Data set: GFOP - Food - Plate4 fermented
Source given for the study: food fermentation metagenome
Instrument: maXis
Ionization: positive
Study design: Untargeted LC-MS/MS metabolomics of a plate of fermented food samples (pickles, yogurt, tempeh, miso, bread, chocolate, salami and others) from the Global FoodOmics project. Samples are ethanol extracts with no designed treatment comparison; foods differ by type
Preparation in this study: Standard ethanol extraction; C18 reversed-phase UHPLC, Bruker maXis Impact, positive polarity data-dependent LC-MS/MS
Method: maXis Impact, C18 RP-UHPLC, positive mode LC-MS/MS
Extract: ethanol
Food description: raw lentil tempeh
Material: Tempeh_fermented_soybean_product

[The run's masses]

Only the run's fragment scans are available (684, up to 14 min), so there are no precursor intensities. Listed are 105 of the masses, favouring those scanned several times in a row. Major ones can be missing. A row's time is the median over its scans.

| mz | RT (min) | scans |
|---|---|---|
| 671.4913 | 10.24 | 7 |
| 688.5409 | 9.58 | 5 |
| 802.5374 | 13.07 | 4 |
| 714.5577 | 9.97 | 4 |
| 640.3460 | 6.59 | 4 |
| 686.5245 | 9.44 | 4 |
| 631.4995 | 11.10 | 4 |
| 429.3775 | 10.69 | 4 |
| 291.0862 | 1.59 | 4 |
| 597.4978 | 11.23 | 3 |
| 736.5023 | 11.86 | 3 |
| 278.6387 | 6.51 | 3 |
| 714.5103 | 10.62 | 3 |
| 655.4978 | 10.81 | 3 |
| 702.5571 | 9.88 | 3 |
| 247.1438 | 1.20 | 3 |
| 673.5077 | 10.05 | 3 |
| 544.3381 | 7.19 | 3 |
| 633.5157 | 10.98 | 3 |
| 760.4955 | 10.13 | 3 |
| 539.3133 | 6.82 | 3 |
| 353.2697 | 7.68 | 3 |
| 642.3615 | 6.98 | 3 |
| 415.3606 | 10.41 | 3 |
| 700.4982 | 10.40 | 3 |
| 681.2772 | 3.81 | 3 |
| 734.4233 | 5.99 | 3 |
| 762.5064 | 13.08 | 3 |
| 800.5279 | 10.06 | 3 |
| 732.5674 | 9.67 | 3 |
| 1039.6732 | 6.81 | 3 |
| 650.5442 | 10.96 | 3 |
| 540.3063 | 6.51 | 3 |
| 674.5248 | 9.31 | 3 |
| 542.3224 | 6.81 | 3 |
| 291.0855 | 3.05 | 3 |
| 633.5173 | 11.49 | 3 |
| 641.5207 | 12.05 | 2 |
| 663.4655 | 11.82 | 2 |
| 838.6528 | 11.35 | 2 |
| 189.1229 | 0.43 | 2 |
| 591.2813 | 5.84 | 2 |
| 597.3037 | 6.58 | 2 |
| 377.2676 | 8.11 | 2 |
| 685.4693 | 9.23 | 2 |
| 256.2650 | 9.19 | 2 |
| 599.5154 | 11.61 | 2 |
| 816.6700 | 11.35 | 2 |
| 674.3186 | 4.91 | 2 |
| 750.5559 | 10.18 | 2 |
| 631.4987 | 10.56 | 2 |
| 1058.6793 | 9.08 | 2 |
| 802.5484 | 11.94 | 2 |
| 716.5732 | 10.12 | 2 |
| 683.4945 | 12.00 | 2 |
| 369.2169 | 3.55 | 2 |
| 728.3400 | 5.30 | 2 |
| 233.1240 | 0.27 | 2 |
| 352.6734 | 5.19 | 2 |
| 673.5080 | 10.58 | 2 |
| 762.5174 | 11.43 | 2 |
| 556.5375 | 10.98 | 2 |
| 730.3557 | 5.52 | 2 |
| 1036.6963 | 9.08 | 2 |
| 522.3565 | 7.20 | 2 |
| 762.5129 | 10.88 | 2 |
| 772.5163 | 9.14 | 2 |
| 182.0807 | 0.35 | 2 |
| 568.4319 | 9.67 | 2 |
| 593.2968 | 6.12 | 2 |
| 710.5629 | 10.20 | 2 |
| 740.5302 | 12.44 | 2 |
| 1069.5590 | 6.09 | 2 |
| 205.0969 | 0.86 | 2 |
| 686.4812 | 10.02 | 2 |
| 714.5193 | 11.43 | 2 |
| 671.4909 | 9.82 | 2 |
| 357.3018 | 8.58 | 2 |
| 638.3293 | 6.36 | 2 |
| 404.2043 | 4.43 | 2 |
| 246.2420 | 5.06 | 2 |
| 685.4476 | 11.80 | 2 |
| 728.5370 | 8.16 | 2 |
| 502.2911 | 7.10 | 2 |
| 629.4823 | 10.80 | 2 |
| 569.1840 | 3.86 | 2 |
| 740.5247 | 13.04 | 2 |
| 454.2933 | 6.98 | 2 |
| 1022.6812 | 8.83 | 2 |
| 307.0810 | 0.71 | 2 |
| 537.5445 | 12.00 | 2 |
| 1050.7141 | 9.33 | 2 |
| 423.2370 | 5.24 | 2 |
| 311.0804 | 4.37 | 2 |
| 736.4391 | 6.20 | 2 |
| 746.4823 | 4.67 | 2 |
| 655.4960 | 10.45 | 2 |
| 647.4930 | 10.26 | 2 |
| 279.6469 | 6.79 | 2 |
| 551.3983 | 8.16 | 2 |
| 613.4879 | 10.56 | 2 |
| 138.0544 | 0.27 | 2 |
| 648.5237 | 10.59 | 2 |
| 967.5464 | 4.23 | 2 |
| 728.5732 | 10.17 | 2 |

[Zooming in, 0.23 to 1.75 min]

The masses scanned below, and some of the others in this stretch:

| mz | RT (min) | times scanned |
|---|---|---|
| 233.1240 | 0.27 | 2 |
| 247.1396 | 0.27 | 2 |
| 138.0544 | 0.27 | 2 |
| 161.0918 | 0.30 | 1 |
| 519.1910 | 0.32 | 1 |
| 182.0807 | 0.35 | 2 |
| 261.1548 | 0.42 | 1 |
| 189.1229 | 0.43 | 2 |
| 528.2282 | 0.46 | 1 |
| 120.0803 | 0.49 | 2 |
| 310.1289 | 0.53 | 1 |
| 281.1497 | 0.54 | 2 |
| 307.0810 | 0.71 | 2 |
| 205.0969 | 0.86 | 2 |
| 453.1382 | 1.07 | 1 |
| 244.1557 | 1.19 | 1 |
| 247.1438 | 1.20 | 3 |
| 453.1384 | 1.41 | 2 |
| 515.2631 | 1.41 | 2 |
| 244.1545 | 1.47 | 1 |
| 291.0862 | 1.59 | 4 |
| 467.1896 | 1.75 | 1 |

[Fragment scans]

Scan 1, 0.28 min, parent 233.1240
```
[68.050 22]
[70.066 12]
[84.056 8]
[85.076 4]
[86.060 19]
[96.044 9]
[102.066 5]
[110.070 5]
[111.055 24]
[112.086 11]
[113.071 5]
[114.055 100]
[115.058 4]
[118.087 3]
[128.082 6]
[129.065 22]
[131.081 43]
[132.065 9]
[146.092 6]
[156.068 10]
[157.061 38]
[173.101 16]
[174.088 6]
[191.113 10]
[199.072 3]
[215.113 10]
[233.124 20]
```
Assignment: Ion C8H17N4O4+, likely [M+H]+ of C8H16N4O4; structure open.
Possible structures for C8H16N4O4 [M+H]+ (probability):
CC(=O)NC(CC(O)CN=C(N)N)C(=O)O 36%
other 64%
Peaks:
233.124 = precursor
215.113 = C8H15N4O3+ loss of H2O
191.113 = C6H15N4O3+ loss of C2H2O
174.088 = C6H12N3O3+ loss of C2H5NO
173.101 = C6H13N4O2+ loss of C2H4O2
157.061 = C6H9N2O3+ loss of C2H8N2O
146.092 = C5H12N3O2+ loss of C3H5NO2
132.065 = C5H10NO3+
131.081 = C5H11N2O2+
129.065 = C5H9N2O2+
128.082 = C5H10N3O+
114.055 = C5H8NO2+
113.071 = C5H9N2O+
112.086 = C5H10N3+
111.055 = C5H7N2O+
110.070 = C5H8N3+
102.066 = C3H8N3O+
96.044 = C5H6NO+
86.060 = C4H8NO+
85.076 = C4H9N2+
84.056 = C3H6N3+
70.066 = C4H8N+
68.050 = C4H6N+

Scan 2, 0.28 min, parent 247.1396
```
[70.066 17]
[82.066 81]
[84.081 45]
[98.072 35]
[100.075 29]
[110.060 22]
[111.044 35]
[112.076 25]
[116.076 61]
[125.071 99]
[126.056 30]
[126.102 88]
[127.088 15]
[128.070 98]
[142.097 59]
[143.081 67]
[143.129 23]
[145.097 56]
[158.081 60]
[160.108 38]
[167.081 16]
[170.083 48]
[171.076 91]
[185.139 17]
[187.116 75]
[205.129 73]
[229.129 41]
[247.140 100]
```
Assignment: Ion C9H19N4O4+, likely [M+H]+ of C9H18N4O4; structure open. Likely class: Carboxylic acids and derivatives.
Peaks:
247.140 = precursor
229.129 = C9H17N4O3+ loss of H2O
205.129 = C7H17N4O3+ loss of C2H2O
185.139 = C8H17N4O+ loss of CH2O3
171.076 = C7H11N2O3+ loss of C2H8N2O
170.083 = C8H12NO3+ loss of CH7N3O
167.081 = C8H11N2O2+
160.108 = C6H14N3O2+ loss of C3H5NO2
158.081 = C7H12NO3+ loss of C2H7N3O
145.097 = C6H13N2O2+
143.129 = C6H15N4+
143.081 = C6H11N2O2+
142.097 = C6H12N3O+
128.070 = C6H10NO2+
127.088 = C6H11N2O+
126.102 = C6H12N3+
126.056 = C6H8NO2+
125.071 = C6H9N2O+
112.076 = C6H10NO+
111.044 = C6H7O2+
110.060 = C6H8NO+
100.075 = C5H10NO+
98.072 = C4H8N3+
84.081 = C5H10N+
82.066 = C5H8N+
70.066 = C4H8N+

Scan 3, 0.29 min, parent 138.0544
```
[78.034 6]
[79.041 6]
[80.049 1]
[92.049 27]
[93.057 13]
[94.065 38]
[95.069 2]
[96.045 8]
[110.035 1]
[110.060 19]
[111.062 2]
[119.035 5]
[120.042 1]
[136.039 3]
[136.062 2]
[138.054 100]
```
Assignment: Ion formula C7H8NO2+; adduct and structure open.
Peaks:
138.054 = precursor
110.060 = C6H8NO+ loss of CO
96.045 = C5H6NO+ loss of C2H2O
94.065 = C6H8N+ loss of CO2
92.049 = C6H6N+ loss of CH2O2
78.034 = C5H4N+ loss of C2H4O2

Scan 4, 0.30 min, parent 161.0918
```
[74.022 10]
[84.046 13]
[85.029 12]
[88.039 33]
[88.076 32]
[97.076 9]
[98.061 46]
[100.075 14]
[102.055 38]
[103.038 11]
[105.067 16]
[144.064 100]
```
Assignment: Ion formula C6H13N2O3+; adduct and structure open. Likely class: Carboxylic acids and derivatives.
Peaks:
144.064 = C6H10NO3+ loss of NH3
105.067 = C3H9N2O2+ loss of C3H4O
103.038 = C4H7O3+ loss of C2H6N2
102.055 = C4H8NO2+ loss of C2H5NO
100.075 = C5H10NO+ loss of CH3NO2
98.061 = C5H8NO+ loss of CH5NO2
97.076 = C5H9N2+ loss of CH2O2 + H2O
88.076 = C4H10NO+ loss of C2H3NO2
88.039 = C3H6NO2+ loss of C3H7NO
85.029 = C4H5O2+ loss of C2H8N2O
74.022 = C2H4NO2+ loss of C4H9NO

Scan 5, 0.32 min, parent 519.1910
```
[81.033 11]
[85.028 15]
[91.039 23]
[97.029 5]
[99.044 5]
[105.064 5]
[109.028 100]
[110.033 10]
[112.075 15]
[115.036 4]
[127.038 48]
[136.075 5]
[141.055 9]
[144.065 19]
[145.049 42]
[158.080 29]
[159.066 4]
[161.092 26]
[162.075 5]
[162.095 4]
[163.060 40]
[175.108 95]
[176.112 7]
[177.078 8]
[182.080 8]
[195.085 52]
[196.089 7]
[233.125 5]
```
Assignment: Ion formula C19H35O16+; adduct and structure open.
Peaks:
195.085 = C7H15O6+
163.060 = C6H11O5+
145.049 = C6H9O4+
141.055 = C7H9O3+
127.038 = C6H7O3+
109.028 = C6H5O2+
99.044 = C5H7O2+
97.029 = C5H5O2+
91.039 = C3H7O3+
85.028 = C4H5O2+
81.033 = C5H5O+

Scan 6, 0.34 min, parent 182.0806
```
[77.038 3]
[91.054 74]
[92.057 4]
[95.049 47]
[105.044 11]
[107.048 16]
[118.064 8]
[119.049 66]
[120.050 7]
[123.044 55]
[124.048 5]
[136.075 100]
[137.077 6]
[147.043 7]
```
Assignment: Neutral formula C9H11NO3 ([M+H]+); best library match Tyrosine, SMILES NC(Cc1ccc(O)cc1)C(=O)O. Stereochemistry is not determined.
Peaks:
147.043 = C9H7O2+ loss of H2O + NH3
136.075 = C8H10NO+ tyrosine immonium
123.044 = C7H7O2+ loss of C2H5NO
119.049 = C8H7O+ loss of CH5NO2
118.064 = C8H8N+ loss of CH2O2 + H2O
107.048 = C7H7O+ hydroxybenzyl
95.049 = C6H7O+ loss of C3H5NO2
91.054 = C7H7+ benzyl/tropylium
77.038 = C6H5+ phenyl

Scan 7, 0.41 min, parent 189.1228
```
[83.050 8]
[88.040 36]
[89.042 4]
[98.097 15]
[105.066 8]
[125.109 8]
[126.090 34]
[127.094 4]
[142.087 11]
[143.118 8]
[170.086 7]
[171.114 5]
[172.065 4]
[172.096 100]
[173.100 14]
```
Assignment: Ion C8H17N2O3+, likely [M+H]+ of C8H16N2O3; structure open.
Peaks:
172.096 = C8H14NO3+ loss of NH3
171.114 = C8H15N2O2+ loss of H2O
143.118 = C7H15N2O+ loss of CH2O2
142.087 = C7H12NO2+ loss of CH5NO
126.090 = C7H12NO+ loss of CH5NO2
125.109 = C7H13N2+ loss of CH2O2 + H2O
105.066 = C3H9N2O2+ loss of C5H8O
98.097 = C6H12N+ loss of C2H5NO3
88.040 = C3H6NO2+
83.050 = C5H7O+

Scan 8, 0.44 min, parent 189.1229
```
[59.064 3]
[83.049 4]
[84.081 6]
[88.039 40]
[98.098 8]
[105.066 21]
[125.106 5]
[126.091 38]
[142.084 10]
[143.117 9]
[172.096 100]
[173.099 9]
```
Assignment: Ion C8H17N2O3+, likely [M+H]+ of C8H16N2O3; structure open.
Peaks:
172.096 = C8H14NO3+ loss of NH3
143.117 = C7H15N2O+ loss of CH2O2
142.084 = C7H12NO2+ loss of CH5NO
126.091 = C7H12NO+ loss of CH5NO2
125.106 = C7H13N2+ loss of CH2O2 + H2O
105.066 = C3H9N2O2+ loss of C5H8O
98.098 = C6H12N+ loss of C2H5NO3
88.039 = C3H6NO2+
84.081 = C5H10N+

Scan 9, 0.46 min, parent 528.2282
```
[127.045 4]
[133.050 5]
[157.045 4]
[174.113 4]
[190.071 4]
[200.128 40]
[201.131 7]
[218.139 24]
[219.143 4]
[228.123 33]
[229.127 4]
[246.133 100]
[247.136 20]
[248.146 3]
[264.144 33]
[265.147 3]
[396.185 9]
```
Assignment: Ion formula C21H38NO14+; adduct and structure open.
Peaks:
396.185 = C16H30NO10+
264.144 = C11H22NO6+
246.133 = C11H20NO5+
228.123 = C11H18NO4+
218.139 = C10H20NO4+
200.128 = C10H18NO3+
133.050 = C5H9O4+

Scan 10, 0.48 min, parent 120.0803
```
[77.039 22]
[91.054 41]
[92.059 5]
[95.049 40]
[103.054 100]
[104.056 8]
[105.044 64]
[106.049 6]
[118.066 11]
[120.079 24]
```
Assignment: Ion formula C8H10N+; adduct and structure open.
Peaks:
120.079 = precursor
103.054 = C8H7+ loss of NH3
91.054 = C7H7+ loss of CH3N
77.039 = C6H5+ loss of C2H5N

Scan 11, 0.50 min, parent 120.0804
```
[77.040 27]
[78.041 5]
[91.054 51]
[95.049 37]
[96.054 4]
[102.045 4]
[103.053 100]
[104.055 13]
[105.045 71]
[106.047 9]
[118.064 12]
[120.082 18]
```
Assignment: Ion formula C8H10N+; adduct and structure open.
Peaks:
120.082 = precursor
103.053 = C8H7+ loss of NH3
91.054 = C7H7+ loss of CH3N
77.040 = C6H5+ loss of C2H5N

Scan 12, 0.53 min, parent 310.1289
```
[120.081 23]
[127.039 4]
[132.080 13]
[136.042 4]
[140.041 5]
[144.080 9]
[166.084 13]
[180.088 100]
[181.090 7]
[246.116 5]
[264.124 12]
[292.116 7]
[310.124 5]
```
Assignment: Ion formula C15H20NO6+; adduct and structure open. A better scan would help confirm this.
Peaks:
310.124 = precursor
292.116 = C15H18NO5+ loss of H2O
264.124 = C14H18NO4+ loss of CH2O2
180.088 = C6H14NO5+
144.080 = C10H10N+
132.080 = C9H10N+
127.039 = C6H7O3+
120.081 = C8H10N+

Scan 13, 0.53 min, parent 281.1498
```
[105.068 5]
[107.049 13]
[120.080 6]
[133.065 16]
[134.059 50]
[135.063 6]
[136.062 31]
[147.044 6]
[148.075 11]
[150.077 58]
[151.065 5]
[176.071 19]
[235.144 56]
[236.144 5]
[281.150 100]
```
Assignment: [M+H]+ of C14H20N2O4; probably Tyrosyl-Valine, CC(C)C(NC(=O)C(N)Cc1ccc(O)cc1)C(=O)O or a near isomer. A better scan would help confirm this.
Peaks:
281.150 = precursor
235.144 = C13H19N2O2+ loss of CH2O2
176.071 = C10H10NO2+
150.077 = C5H12NO4+
148.075 = C9H10NO+
147.044 = C9H7O2+
134.059 = C8H8NO+
133.065 = C9H9O+
120.080 = C8H10N+
107.049 = C7H7O+
105.068 = C8H9+

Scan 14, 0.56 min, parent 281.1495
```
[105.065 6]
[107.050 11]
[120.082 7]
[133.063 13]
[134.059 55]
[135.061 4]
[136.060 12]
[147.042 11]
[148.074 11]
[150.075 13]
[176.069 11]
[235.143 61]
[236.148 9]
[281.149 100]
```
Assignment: Best ion formula, uncertain: C14H21N2O4+.
Possible structures for C14H20N2O4 [M+H]+ (probability):
CCC(C)C(N=Cc1c(CO)cnc(C)c1O)C(=O)O 17%
Val-Tyr, CC(C)C(N)C(=O)NC(Cc1ccc(O)cc1)C(=O)O 3%
other 80%
Peaks:
281.149 = precursor
235.143 = C13H19N2O2+ loss of CH2O2
176.069 = C10H10NO2+
150.075 = C5H12NO4+
148.074 = C9H10NO+
147.042 = C9H7O2+
136.060 = C4H10NO4+
134.059 = C8H8NO+
133.063 = C9H9O+
120.082 = C8H10N+
107.050 = C7H7O+
105.065 = C3H9N2O2+

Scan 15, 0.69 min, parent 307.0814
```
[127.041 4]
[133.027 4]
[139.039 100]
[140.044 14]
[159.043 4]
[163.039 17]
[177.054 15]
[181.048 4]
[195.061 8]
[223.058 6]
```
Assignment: Neutral formula C15H14O7 ([M+H]+); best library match Epigallocatechin, SMILES Oc1cc(O)c2c(c1)OC(c1cc(O)c(O)c(O)c1)C(O)C2.
Peaks:
223.058 = C11H11O5+ loss of C4H4O2
181.048 = C9H9O4+
177.054 = C10H9O3+
163.039 = C9H7O3+
159.043 = C10H7O2+
139.039 = C7H7O3+
133.027 = C8H5O2+

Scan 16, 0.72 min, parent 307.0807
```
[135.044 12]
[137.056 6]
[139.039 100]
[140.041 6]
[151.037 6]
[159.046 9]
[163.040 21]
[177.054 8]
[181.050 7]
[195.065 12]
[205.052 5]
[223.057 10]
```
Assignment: Level 2: Epigallocatechin | C15H14O7 | [M+H]+ | Oc1cc(O)c2c(c1)OC(c1cc(O)c(O)c(O)c1)C(O)C2.
Peaks:
223.057 = C11H11O5+ loss of C4H4O2
195.065 = C10H11O4+
181.050 = C9H9O4+
177.054 = C10H9O3+
163.040 = C9H7O3+
139.039 = C7H7O3+
135.044 = C8H7O2+

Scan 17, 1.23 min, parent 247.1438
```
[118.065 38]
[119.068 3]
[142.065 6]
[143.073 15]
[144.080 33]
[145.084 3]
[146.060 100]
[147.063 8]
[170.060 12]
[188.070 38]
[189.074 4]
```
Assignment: Ion formula C14H19N2O2+; adduct and structure open.
Peaks:
188.070 = C11H10NO2+ loss of C3H9N
170.060 = C11H8NO+
146.060 = C9H8NO+
144.080 = C10H10N+
142.065 = C10H8N+
118.065 = C8H8N+

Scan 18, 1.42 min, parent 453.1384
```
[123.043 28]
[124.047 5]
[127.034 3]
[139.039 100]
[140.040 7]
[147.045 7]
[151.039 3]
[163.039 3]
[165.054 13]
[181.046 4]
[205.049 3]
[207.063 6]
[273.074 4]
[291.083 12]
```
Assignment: [M+H]+ of C21H24O11; a weak lead is Catechin 7-O-glucopyranoside, OCC1OC(Oc2cc(O)c3c(c2)OC(c2ccc(O)c(O)c2)C(O)C3)C(O)C(O)C1O or something close to it.
Possible structures for C21H24O11 [M+H]+ (probability):
Catechin 7-O-glucopyranoside, OCC1OC(Oc2cc(O)c3c(c2)OC(c2ccc(O)c(O)c2)C(O)C3)C(O)C(O)C1O 47%
Catechin-5-O-glucoside, OCC1OC(Oc2cc(O)cc3c2CC(O)C(c2ccc(O)c(O)c2)O3)C(O)C(O)C1O 17%
Catechin 4'-O-glucopyranoside, OCC1OC(Oc2ccc(C3Oc4cc(O)cc(O)c4CC3O)cc2O)C(O)C(O)C1O 7%
Catechin 3'-glucoside, OCC1OC(Oc2cc(C3Oc4cc(O)cc(O)c4CC3O)ccc2O)C(O)C(O)C1O 5%
other 24%
Peaks:
291.083 = C15H15O6+
273.074 = C15H13O5+
207.063 = C11H11O4+
165.054 = C9H9O3+
147.045 = C9H7O2+
139.039 = C7H7O3+
123.043 = C7H7O2+

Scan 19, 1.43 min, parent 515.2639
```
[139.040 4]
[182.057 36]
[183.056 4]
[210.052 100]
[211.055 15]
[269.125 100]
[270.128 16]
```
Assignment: Best ion formula, uncertain: C28H36N4NaO4+.
Peaks:
139.040 = C7H7O3+

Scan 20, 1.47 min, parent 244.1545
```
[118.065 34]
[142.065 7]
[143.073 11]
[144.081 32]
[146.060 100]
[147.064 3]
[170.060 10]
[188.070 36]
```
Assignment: Ion formula C12H22NO4+; adduct and structure open.
Peaks:
146.060 = C9H8NO+
144.081 = C10H10N+
142.065 = C10H8N+
118.065 = C8H8N+

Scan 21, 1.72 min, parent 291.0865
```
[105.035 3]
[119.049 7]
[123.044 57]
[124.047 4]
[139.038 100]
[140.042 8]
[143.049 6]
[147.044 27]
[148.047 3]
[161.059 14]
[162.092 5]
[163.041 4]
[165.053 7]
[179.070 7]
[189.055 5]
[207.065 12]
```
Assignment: Putatively epicatechin (C15H14O6, [M+H]+): Oc1cc(O)c2c(c1)OC(c1ccc(O)c(O)c1)C(O)C2 The isomer 3`,4,4`,5,7-Pentahydroxyflavan (Oc1cc(O)c2c(c1)OC(c1ccc(O)c(O)c1)CC2O) fits about as well.
Peaks:
207.065 = C11H11O4+ loss of C4H4O2
189.055 = C11H9O3+
179.070 = C10H11O3+
165.053 = C9H9O3+
161.059 = C10H9O2+
147.044 = C9H7O2+
143.049 = C10H7O+
139.038 = C7H7O3+
123.044 = C7H7O2+
119.049 = C8H7O+

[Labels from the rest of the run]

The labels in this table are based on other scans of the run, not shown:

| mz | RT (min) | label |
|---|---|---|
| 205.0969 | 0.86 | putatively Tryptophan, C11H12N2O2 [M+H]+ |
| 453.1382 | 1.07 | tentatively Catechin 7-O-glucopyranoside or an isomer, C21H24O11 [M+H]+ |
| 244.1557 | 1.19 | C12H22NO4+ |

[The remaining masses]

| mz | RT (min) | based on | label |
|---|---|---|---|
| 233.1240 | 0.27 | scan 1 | probably C8H16N4O4 [M+H]+ |
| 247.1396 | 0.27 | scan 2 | probably C9H18N4O4 [M+H]+ |
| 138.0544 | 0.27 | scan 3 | C7H8NO2+ |
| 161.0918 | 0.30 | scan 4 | C6H13N2O3+ |
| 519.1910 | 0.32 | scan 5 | C19H35O16+ |
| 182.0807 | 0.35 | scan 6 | putatively Tyrosine, C9H11NO3 [M+H]+ |
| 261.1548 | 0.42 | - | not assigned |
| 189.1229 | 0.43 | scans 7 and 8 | probably C8H16N2O3 [M+H]+ |
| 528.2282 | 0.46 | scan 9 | C21H38NO14+ |
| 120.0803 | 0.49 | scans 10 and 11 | C8H10N+ |
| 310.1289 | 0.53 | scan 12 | probably C15H20NO6+ |
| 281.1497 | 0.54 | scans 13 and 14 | likely Tyrosyl-Valine or an isomer, C14H20N2O4 [M+H]+ |
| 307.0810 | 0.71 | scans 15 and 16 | putatively Epigallocatechin, C15H14O7 [M+H]+ |
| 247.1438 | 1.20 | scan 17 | C14H19N2O2+ |
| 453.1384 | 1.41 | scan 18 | tentatively Catechin 7-O-glucopyranoside or an isomer, C21H24O11 [M+H]+ |
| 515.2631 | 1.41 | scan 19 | tentatively C28H36N4NaO4+ |
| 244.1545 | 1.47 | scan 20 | C12H22NO4+ |
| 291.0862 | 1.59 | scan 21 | putatively epicatechin or an isomer, C15H14O6 [M+H]+ |
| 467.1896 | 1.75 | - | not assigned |